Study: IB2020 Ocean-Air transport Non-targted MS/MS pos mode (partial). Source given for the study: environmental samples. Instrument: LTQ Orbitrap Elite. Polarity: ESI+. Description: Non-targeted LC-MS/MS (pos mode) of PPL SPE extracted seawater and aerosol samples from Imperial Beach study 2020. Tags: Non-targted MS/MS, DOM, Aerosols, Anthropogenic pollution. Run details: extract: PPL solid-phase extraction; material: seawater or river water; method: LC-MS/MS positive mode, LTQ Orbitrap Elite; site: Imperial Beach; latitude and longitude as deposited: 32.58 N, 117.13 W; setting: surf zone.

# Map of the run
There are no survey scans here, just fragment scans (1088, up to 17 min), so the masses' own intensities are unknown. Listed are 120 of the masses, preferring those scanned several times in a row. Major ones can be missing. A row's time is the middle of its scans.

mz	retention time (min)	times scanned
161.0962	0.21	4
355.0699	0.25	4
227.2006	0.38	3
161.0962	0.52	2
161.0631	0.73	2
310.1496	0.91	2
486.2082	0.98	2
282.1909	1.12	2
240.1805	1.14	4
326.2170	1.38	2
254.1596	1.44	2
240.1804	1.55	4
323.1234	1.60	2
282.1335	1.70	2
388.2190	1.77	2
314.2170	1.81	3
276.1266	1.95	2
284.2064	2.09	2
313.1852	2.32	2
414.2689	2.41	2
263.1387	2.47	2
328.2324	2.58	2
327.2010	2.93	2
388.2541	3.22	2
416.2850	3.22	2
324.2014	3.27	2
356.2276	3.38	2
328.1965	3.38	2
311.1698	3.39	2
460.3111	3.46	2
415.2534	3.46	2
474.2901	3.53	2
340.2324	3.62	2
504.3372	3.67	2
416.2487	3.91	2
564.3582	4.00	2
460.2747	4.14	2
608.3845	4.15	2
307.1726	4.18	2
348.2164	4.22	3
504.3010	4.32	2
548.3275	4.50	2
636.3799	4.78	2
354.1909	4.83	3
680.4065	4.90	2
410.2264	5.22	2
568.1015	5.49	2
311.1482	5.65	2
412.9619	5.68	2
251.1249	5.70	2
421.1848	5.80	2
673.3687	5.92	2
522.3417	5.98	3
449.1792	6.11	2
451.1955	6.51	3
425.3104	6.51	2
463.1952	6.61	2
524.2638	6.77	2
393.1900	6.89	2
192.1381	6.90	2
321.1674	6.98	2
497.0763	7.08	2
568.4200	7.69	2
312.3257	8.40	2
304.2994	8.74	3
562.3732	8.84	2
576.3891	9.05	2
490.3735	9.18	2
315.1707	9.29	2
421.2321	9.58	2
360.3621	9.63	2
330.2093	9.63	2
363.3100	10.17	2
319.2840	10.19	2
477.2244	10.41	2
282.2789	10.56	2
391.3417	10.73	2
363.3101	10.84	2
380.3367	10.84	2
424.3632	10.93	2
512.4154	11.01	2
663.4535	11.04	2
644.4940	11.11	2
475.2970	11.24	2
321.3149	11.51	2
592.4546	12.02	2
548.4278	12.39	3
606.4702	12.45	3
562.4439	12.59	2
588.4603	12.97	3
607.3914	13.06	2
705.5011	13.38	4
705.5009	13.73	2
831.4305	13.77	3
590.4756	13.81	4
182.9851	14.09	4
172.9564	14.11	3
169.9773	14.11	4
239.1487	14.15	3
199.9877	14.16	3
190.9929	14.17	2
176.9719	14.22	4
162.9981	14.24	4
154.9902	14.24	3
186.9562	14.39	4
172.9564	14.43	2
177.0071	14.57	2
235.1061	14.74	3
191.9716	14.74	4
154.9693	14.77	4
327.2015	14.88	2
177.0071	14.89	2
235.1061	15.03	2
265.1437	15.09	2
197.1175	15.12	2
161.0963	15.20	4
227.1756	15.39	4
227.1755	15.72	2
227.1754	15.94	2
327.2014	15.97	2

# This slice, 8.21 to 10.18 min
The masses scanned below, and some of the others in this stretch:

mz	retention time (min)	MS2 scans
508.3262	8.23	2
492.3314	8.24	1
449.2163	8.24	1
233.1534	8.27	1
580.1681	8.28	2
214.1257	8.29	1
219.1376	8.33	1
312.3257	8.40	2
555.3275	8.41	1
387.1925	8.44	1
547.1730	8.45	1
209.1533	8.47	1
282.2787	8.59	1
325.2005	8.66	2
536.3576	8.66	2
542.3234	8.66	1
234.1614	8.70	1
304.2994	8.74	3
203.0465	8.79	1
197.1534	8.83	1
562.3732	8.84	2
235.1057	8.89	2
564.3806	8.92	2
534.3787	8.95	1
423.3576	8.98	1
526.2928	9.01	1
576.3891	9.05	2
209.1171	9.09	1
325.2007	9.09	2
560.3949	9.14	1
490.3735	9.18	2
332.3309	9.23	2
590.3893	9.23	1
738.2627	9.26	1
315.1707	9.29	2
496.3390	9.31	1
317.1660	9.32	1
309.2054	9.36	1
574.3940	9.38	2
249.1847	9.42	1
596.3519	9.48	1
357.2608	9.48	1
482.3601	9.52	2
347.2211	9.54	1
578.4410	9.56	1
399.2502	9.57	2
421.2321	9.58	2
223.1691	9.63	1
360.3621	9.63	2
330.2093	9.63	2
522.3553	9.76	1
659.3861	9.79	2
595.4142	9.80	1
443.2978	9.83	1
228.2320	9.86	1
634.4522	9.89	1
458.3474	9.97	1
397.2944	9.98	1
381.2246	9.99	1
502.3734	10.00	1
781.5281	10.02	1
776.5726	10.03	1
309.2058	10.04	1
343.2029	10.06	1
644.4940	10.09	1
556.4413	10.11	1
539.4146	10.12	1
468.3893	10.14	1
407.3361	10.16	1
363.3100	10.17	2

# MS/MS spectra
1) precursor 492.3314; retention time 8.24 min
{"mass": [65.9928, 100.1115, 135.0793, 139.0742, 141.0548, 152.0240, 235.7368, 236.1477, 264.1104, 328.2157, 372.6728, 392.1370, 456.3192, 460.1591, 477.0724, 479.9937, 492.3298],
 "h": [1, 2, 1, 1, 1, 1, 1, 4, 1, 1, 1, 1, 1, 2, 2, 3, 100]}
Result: Best ion formula, uncertain: C28H46NO6+.

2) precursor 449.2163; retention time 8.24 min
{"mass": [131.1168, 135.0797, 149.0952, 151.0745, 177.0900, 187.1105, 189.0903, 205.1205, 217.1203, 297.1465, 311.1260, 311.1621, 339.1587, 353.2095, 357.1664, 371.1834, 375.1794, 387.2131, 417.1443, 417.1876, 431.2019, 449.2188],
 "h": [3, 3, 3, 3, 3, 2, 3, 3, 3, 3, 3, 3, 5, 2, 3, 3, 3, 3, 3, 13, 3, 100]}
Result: Losses from the precursor: CH4O to 417.1876. By mass alone: 149.0952 C10H13O+, 135.0797 C9H11O+, 131.1168 C6H15N2O+. No formula scored well. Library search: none.

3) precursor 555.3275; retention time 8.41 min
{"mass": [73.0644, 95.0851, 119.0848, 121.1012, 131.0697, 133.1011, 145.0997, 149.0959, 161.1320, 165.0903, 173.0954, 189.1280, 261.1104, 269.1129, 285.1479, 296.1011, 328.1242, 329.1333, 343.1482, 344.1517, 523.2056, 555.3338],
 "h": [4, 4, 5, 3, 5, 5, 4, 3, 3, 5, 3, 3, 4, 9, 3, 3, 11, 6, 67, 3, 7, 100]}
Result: By mass alone: 165.0903 C10H13O2+, 131.0697 C6H11O3+, 119.0848 C9H11+, 95.0851 C7H11+, 73.0644 C4H9O+. No formula scored well. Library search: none.

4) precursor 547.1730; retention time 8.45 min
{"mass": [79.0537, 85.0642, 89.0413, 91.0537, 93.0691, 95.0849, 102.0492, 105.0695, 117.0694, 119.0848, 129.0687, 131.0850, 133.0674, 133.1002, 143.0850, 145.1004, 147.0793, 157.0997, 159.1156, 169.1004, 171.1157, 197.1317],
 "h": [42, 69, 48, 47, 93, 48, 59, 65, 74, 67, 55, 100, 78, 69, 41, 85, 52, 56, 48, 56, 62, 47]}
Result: By mass alone: 171.1157 C13H15+, 169.1004 C13H13+, 159.1156 C12H15+, 147.0793 C10H11O+, 145.1004 C11H13+, 143.0850 C11H11+, 133.1002 C10H13+, 131.0850 C10H11+, 119.0848 C9H11+, 117.0694 C9H9+, 105.0695 C8H9+, 95.0849 C7H11+, 93.0691 C7H9+, 91.0537 C7H7+, 85.0642 C5H9O+, 79.0537 C6H7+. No formula scored well. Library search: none.

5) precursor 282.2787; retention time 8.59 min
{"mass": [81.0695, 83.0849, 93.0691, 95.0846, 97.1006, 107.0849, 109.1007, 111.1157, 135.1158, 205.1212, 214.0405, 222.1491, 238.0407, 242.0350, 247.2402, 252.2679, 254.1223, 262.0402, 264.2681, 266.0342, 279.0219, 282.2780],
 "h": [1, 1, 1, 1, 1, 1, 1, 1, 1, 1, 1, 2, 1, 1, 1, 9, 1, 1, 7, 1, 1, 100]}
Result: Ion formula C18H36NO+; adduct and structure open.
Peak assignments: 282.2780 C18H36NO+ (precursor); 264.2681 C18H34N+ (loss of H2O); 252.2679 C17H34N+ (loss of CH2O); 247.2402 C18H31+ (loss of H2O + NH3); 135.1158 C10H15+; 111.1157 C8H15+ (loss of C10H21NO); 109.1007 C8H13+ (loss of C10H23NO); 107.0849 C8H11+; 97.1006 C7H13+ (loss of C11H23NO); 95.0846 C7H11+ (loss of C11H25NO); 93.0691 C7H9+; 83.0849 C6H11+ (loss of C12H25NO); 81.0695 C6H9+

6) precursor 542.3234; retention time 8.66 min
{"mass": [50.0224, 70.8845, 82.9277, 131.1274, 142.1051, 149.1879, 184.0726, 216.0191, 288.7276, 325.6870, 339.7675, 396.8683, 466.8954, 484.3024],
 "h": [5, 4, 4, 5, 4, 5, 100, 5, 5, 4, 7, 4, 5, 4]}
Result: Probably LPC 20:5, C28H48NO7P, as [M+H]+.
Peak assignments: 184.0726 C5H15NO4P+

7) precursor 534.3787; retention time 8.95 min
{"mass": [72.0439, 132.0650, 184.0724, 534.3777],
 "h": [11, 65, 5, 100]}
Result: Best ion formula, uncertain: C31H52NO6+.
Peak assignments: 534.3777 C31H52NO6+ (precursor); 132.0650 C5H10NO3+; 72.0439 C3H6NO+

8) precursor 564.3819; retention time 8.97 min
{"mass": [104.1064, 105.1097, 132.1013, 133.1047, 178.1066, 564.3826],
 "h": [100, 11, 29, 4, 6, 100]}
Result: By mass alone: 132.1013 C6H14NO2+, 104.1064 C5H14NO+. No formula scored well. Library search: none.

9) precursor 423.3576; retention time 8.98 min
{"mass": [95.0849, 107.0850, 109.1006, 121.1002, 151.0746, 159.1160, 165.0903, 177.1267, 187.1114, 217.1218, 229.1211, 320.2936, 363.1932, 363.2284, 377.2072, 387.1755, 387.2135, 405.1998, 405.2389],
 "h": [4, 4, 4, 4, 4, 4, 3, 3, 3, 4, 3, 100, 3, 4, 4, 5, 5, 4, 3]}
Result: Likely formula C25H46N2O3 ([M+H]+, ion C25H47N2O3+).
Peak assignments: 320.2936 C21H38NO+ (loss of C4H9NO2); 121.1002 C9H13+; 109.1006 C8H13+; 107.0850 C8H11+; 95.0849 C7H11+
Chance of each structure: 21% CCCCCC=CCC=CCCCCCCCC(=O)NCCC[N+](C)(C)CC(=O)[O-] as [M+H]+; 11% CCCCCCC(O)CC=CCCCCCCCC(=O)NCCC[N+](C)(C)CC(=O)[O-] as [M+H-H2O]+; 68% not listed

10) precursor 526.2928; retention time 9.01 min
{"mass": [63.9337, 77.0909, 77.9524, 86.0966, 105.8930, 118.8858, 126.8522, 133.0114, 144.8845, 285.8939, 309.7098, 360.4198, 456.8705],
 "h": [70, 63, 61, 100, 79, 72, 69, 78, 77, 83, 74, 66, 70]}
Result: Ion formula C27H45NO7P+; adduct and structure open. This scan alone may not settle the call.

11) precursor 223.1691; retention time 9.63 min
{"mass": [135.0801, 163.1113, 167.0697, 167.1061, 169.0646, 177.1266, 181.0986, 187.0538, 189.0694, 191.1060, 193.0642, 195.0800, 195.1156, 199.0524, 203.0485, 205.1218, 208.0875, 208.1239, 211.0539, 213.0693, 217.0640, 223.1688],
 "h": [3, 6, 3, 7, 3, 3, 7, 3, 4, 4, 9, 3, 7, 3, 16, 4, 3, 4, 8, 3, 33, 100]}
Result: Likely formula C14H22O2 ([M+H]+, ion C14H23O2+).

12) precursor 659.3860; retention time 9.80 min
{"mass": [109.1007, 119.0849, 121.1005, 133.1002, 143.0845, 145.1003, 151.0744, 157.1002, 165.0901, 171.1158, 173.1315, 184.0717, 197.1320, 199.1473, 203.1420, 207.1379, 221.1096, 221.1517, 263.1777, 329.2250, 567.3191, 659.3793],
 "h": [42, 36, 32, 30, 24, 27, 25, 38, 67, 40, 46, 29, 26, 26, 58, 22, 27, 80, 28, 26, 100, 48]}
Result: By mass alone: 173.1315 C13H17+, 171.1158 C13H15+, 157.1002 C12H13+, 145.1003 C11H13+, 143.0845 C11H11+, 133.1002 C10H13+, 121.1005 C9H13+, 119.0849 C9H11+, 109.1007 C8H13+. No formula scored well. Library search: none.

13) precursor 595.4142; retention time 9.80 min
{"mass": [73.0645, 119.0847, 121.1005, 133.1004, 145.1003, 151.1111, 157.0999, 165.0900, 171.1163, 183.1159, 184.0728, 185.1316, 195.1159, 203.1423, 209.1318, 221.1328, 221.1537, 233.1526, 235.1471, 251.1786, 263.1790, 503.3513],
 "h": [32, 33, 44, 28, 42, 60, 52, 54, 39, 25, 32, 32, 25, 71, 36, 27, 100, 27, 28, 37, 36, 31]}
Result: By mass alone: 171.1163 C13H15+, 157.0999 C12H13+, 151.1111 C10H15O+, 145.1003 C11H13+, 133.1004 C10H13+, 121.1005 C9H13+, 119.0847 C9H11+, 73.0645 C4H9O+. No formula scored well. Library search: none.

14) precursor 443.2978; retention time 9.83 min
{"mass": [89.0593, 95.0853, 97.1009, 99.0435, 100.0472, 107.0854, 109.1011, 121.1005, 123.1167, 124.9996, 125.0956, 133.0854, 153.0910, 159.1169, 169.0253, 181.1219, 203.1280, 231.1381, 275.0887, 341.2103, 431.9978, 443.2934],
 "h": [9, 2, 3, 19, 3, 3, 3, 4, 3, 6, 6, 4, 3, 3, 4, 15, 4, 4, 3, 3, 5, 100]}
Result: Best ion formula, uncertain: C22H44NaO7+. This scan alone may not settle the call.
Peak assignments: 443.2934 C22H44NaO7+ (precursor); 181.1219 C11H17O2+; 159.1169 C12H15+; 153.0910 C9H13O2+; 133.0854 C6H13O3+; 125.0956 C8H13O+; 123.1167 C9H15+; 121.1005 C9H13+; 109.1011 C8H13+; 107.0854 C8H11+; 99.0435 C5H7O2+; 97.1009 C7H13+; 95.0853 C7H11+; 89.0593 C4H9O2+
Chance of each structure for C22H44O7 [M+Na]+: 33% 3,6,9,12,15-Pentaoxaheptacosanoicacid, CCCCCCCCCCCCOCCOCCOCCOCCOCC(=O)O; 67% not listed

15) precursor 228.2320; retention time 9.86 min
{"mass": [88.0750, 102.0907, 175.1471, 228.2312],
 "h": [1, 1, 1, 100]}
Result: Likely formula C14H29NO ([M+H]+, ion C14H30NO+).
Peak assignments: 228.2312 C14H30NO+ (precursor); 102.0907 C5H12NO+ (loss of C9H18); 88.0750 C4H10NO+ (loss of C10H20)
Chance of each structure for C14H29NO [M+H]+: 41% Tetradecanamide, CCCCCCCCCCCCCC(N)=O; 6% N-decylbutanamide, CCCCCCCCCCNC(=O)CCC; 4% CC(=O)NCCCCCCCCCC(C)C (in silico); 49% not listed

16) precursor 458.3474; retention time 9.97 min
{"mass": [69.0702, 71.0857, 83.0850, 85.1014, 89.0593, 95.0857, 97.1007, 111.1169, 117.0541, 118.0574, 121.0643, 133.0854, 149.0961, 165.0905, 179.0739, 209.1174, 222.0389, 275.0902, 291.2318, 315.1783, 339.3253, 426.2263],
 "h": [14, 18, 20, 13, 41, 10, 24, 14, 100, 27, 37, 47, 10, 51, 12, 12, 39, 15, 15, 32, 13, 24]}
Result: Likely formula C25H44O6 ([M+NH4]+, ion C25H48NO6+).
Peak assignments: 315.1783 C16H27O6+ (loss of C9H21N); 165.0905 C10H13O2+; 149.0961 C10H13O+; 121.0643 C8H9O+; 117.0541 C5H9O3+; 111.1169 C8H15+; 97.1007 C7H13+; 95.0857 C7H11+; 85.1014 C6H13+; 83.0850 C6H11+; 71.0857 C5H11+; 69.0702 C5H9+
Chance of each structure for C25H44O6 [M+NH4]+: 21% CCCCCCC(C)(C)c1ccc(OCCOCCOCCOCCOCCO)cc1; 12% CCCCCCCCCc1ccc(OCCOCCOCCOCCOCCO)cc1; 67% not listed

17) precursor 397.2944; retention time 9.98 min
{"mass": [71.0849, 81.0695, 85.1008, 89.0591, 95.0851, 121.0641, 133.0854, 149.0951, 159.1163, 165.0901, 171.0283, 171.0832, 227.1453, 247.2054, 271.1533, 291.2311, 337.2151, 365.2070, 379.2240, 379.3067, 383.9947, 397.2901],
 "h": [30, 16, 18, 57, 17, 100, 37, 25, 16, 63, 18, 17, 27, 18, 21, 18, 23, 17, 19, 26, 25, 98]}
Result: [M+H]+ of C23H40O5; a weak lead is nonoxynol 4, CCCCCCCCCc1ccc(OCCOCCOCCOCCO)cc1 or something close to it.
Peak assignments: 397.2901 C23H41O5+ (precursor); 291.2311 C19H31O2+ (loss of C4H10O3); 271.1533 C14H23O5+ (loss of C9H18); 247.2054 C17H27O+ (loss of C6H14O4); 171.0283 C7H7O5+; 165.0901 C10H13O2+; 159.1163 C12H15+; 149.0951 C10H13O+; 121.0641 C8H9O+; 95.0851 C7H11+; 85.1008 C6H13+; 81.0695 C6H9+; 71.0849 C5H11+
Chance of each structure for C23H40O5 [M+H]+: 34% nonoxynol 4, CCCCCCCCCc1ccc(OCCOCCOCCOCCO)cc1; 10% CCCCCCC(C)(C)c1ccc(OCCOCCOCCOCCO)cc1; 56% not listed

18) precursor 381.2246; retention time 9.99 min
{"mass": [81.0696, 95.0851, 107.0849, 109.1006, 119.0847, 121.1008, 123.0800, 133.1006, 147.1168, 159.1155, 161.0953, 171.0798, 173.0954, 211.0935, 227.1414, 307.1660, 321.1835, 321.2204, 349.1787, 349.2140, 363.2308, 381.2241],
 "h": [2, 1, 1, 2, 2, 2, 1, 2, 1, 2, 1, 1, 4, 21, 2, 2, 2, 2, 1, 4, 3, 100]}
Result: Best ion formula, uncertain: C19H34NaO6+. This scan alone may not settle the call.
Peak assignments: 381.2241 C19H34NaO6+ (precursor); 227.1414 C16H19O+; 211.0935 C9H16NaO4+ (loss of C10H18O2); 173.0954 C12H13O+; 171.0798 C12H11O+; 161.0953 C11H13O+; 159.1155 C12H15+; 147.1168 C11H15+; 133.1006 C10H13+; 123.0800 C8H11O+; 121.1008 C9H13+; 119.0847 C9H11+; 109.1006 C8H13+; 107.0849 C8H11+; 95.0851 C7H11+; 81.0696 C6H9+

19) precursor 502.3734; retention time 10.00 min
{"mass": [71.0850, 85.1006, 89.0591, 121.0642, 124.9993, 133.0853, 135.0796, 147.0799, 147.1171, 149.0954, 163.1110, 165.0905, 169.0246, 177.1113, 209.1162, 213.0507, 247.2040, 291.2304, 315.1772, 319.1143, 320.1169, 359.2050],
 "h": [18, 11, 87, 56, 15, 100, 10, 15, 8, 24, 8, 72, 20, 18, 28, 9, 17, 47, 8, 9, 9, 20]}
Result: Likely formula C27H48O7 ([M+NH4]+, ion C27H52NO7+).
Peak assignments: 359.2050 C18H31O7+ (loss of C9H21N); 247.2040 C17H27O+; 209.1162 C12H17O3+; 165.0905 C10H13O2+; 163.1110 C11H15O+; 149.0954 C10H13O+; 147.1171 C11H15+; 147.0799 C10H11O+; 135.0796 C9H11O+; 121.0642 C8H9O+; 85.1006 C6H13+; 71.0850 C5H11+
Chance of each structure for C27H48O7 [M+NH4]+: 21% CCCCCCC(C)(C)c1ccc(OCCOCCOCCOCCOCCOCCO)cc1; 14% CCCCCCCCCc1ccc(OCCOCCOCCOCCOCCOCCO)cc1; 65% not listed

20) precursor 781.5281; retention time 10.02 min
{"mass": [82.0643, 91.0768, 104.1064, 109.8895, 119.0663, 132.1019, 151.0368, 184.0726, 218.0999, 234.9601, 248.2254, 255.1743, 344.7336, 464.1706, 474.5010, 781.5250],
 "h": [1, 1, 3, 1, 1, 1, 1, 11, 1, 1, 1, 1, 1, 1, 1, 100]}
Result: By mass alone: 104.1064 C5H14NO+, 82.0643 C5H8N+. No formula scored well. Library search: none.

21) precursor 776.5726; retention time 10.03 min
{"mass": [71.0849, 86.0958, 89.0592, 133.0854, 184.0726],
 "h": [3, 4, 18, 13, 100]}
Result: By mass alone: 133.0854 C6H13O3+, 89.0592 C4H9O2+. No formula scored well. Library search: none.

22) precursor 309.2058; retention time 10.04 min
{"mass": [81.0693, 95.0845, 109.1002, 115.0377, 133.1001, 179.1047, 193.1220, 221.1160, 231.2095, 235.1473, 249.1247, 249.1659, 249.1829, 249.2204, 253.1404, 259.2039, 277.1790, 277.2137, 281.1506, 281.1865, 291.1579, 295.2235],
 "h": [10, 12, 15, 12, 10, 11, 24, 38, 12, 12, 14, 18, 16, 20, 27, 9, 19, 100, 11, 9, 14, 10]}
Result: Ion formula C18H29O4+; adduct and structure open.

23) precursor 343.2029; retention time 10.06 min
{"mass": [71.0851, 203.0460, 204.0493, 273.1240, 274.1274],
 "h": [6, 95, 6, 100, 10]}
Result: Likely formula C18H31O4P ([M+H]+, ion C18H32O4P+). Likely class: Organic phosphoric acids and derivatives.
Peak assignments: 273.1240 C13H22O4P+ (loss of C5H10); 203.0460 C8H12O4P+ (loss of C10H20); 71.0851 C5H11+
Chance of each structure for C18H31O4P [M+H]+: 20% CCC(C)(C)c1ccc(OP(=O)(OC)OC)c(C(C)(C)CC)c1 (in silico); 80% not listed

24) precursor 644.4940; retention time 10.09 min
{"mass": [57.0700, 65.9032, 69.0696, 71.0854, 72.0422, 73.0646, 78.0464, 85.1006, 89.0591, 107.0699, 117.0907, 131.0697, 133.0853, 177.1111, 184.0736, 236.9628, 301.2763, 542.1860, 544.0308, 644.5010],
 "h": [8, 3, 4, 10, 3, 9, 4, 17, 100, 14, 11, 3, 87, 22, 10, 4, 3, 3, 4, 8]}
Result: [M+NH4]+ of C32H66O11; a weak lead is CCCCCCCCCCCCOCCOCCOCCOCCOCCOCCOCCOCCOCCOCCO or something close to it. Likely class: Organooxygen compounds.
Peak assignments: 177.1111 C8H17O4+; 133.0853 C6H13O3+; 117.0907 C6H13O2+; 107.0699 C4H11O3+; 89.0591 C4H9O2+; 85.1006 C6H13+; 73.0646 C4H9O+; 71.0854 C5H11+; 57.0700 C4H9+

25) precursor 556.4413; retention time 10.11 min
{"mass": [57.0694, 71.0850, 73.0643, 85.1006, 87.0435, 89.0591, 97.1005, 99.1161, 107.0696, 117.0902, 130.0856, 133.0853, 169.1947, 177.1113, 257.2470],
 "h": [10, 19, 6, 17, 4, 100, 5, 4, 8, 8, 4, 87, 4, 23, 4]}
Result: [M+NH4]+ of C28H58O9; a weak lead is Octaethylene glycol monododecyl ether, CCCCCCCCCCCCOCCOCCOCCOCCOCCOCCOCCOCCO or something close to it. Likely class: Organooxygen compounds.
Peak assignments: 257.2470 C16H33O2+; 177.1113 C8H17O4+; 133.0853 C6H13O3+; 117.0902 C6H13O2+; 107.0696 C4H11O3+; 97.1005 C7H13+; 89.0591 C4H9O2+; 87.0435 C4H7O2+; 85.1006 C6H13+; 73.0643 C4H9O+; 71.0850 C5H11+; 57.0694 C4H9+

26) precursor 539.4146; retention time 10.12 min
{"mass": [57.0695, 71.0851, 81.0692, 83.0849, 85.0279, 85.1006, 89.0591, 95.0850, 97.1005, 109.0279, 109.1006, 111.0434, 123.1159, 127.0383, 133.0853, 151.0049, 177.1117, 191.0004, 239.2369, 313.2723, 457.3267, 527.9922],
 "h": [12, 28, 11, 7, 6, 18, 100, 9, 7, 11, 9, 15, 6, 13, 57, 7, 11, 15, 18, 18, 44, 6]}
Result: Comes out with scan 25, and together they fit one molecule, C28H58O9, as [M+NH4]+ there and [M+H]+ here. The ion is then C28H59O9+.
Peak assignments: 177.1117 C8H17O4+; 133.0853 C6H13O3+; 127.0383 C6H7O3+; 123.1159 C9H15+; 111.0434 C6H7O2+; 109.1006 C8H13+; 109.0279 C6H5O2+; 97.1005 C7H13+; 95.0850 C7H11+; 89.0591 C4H9O2+; 85.1006 C6H13+; 85.0279 C4H5O2+; 83.0849 C6H11+; 81.0692 C6H9+; 71.0851 C5H11+; 57.0695 C4H9+
Chance of each structure for C28H58O9 [M+H]+: 47% Octaethylene glycol monododecyl ether, CCCCCCCCCCCCOCCOCCOCCOCCOCCOCCOCCOCCO; 3% CCCCCCCCCCCCC(O)COCCOCCOCCOCCOCCOCCOCCO; 50% not listed

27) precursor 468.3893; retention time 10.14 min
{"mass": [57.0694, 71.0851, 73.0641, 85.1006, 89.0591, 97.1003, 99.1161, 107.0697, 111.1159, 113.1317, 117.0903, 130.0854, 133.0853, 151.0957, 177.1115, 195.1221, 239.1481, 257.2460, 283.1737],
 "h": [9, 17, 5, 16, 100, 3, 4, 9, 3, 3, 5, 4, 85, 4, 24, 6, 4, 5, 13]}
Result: [M+NH4]+ of C24H50O7; a weak lead is Hexaethylene glycol monododecyl ether, CCCCCCCCCCCCOCCOCCOCCOCCOCCOCCO or something close to it.
Peak assignments: 283.1737 C12H27O7+ (loss of C12H27N); 257.2460 C16H33O2+; 239.1481 C10H23O6+; 195.1221 C8H19O5+; 117.0903 C6H13O2+; 107.0697 C4H11O3+; 99.1161 C7H15+; 85.1006 C6H13+; 73.0641 C4H9O+; 71.0851 C5H11+; 57.0694 C4H9+

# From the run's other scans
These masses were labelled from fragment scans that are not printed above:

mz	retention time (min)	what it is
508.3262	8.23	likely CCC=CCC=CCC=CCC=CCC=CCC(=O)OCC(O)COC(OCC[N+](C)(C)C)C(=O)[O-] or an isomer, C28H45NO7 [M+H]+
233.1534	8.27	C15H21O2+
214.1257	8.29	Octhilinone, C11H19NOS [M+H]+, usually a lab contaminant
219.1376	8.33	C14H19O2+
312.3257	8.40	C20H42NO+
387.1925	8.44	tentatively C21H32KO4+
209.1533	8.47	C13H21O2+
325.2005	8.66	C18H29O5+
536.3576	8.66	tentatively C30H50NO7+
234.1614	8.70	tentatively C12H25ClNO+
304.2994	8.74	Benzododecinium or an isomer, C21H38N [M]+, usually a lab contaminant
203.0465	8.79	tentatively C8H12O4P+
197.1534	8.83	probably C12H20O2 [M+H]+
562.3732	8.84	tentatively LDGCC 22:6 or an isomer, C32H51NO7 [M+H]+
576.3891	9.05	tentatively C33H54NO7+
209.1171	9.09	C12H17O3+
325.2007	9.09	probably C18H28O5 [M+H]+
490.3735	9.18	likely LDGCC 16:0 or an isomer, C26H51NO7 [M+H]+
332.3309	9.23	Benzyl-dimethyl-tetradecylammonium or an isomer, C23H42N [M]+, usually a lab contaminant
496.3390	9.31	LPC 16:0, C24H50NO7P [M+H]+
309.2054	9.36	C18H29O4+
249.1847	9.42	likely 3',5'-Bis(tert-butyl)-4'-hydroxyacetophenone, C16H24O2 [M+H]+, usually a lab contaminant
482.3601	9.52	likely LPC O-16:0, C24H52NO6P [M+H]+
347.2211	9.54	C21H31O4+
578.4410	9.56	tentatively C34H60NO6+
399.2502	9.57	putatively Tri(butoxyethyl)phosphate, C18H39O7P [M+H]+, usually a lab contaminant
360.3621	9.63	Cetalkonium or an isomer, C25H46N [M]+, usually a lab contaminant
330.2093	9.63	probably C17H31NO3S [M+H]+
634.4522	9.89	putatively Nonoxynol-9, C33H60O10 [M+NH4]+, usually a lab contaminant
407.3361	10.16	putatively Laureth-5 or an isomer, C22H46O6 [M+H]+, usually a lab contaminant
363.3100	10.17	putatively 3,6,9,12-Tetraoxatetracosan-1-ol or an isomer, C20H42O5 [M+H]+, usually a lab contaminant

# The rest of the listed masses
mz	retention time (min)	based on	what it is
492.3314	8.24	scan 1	tentatively C28H46NO6+
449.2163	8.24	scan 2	unknown
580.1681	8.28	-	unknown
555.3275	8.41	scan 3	unknown
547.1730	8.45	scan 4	unknown
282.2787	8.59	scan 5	C18H36NO+
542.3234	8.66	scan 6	likely LPC 20:5, C28H48NO7P [M+H]+
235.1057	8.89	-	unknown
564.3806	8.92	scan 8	unknown
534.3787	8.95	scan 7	tentatively C31H52NO6+
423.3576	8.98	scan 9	probably C25H46N2O3 [M+H]+
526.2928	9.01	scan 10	probably C27H45NO7P+
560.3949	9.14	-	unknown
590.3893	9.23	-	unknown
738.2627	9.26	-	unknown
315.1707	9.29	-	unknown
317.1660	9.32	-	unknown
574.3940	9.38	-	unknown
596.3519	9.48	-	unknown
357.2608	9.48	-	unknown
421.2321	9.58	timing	probably [M+Na]+ of the molecule that gives 399.2502 (putatively Tri(butoxyethyl)phosphate), usually a lab contaminant
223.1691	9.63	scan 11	probably C14H22O2 [M+H]+
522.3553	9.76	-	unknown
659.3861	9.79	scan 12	unknown
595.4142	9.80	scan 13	unknown
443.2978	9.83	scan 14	tentatively C22H44NaO7+
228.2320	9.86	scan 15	probably C14H29NO [M+H]+
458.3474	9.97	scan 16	probably C25H44O6 [M+NH4]+
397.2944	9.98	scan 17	tentatively nonoxynol 4 or an isomer, C23H40O5 [M+H]+, usually a lab contaminant
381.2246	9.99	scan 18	tentatively C19H34NaO6+
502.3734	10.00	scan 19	probably C27H48O7 [M+NH4]+
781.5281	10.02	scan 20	unknown
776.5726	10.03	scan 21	unknown
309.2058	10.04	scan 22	probably C18H29O4+
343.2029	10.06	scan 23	probably C18H31O4P [M+H]+
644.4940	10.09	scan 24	tentatively CCCCCCCCCCCCOCCOCCOCCOCCOCCOCCOCCOCCOCCOCCO or an isomer, C32H66O11 [M+NH4]+, usually a lab contaminant
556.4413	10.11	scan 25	tentatively Octaethylene glycol monododecyl ether or an isomer, C28H58O9 [M+NH4]+, usually a lab contaminant
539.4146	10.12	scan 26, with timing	probably [M+H]+ of the molecule that gives 556.4413 (tentatively Octaethylene glycol monododecyl ether or an isomer), usually a lab contaminant
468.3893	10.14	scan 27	tentatively Hexaethylene glycol monododecyl ether or an isomer, C24H50O7 [M+NH4]+, usually a lab contaminant

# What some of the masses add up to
- At 9.57 min, 2 masses probably come from one molecule, putatively Tri(butoxyethyl)phosphate (C18H39O7P), usually a lab contaminant: 399.2502 [M+H]+ and 421.2321 [M+Na]+.
- At 10.11 min, 2 masses probably come from one molecule, tentatively Octaethylene glycol monododecyl ether or an isomer (C28H58O9), usually a lab contaminant: 556.4413 [M+NH4]+ and 539.4146 [M+H]+.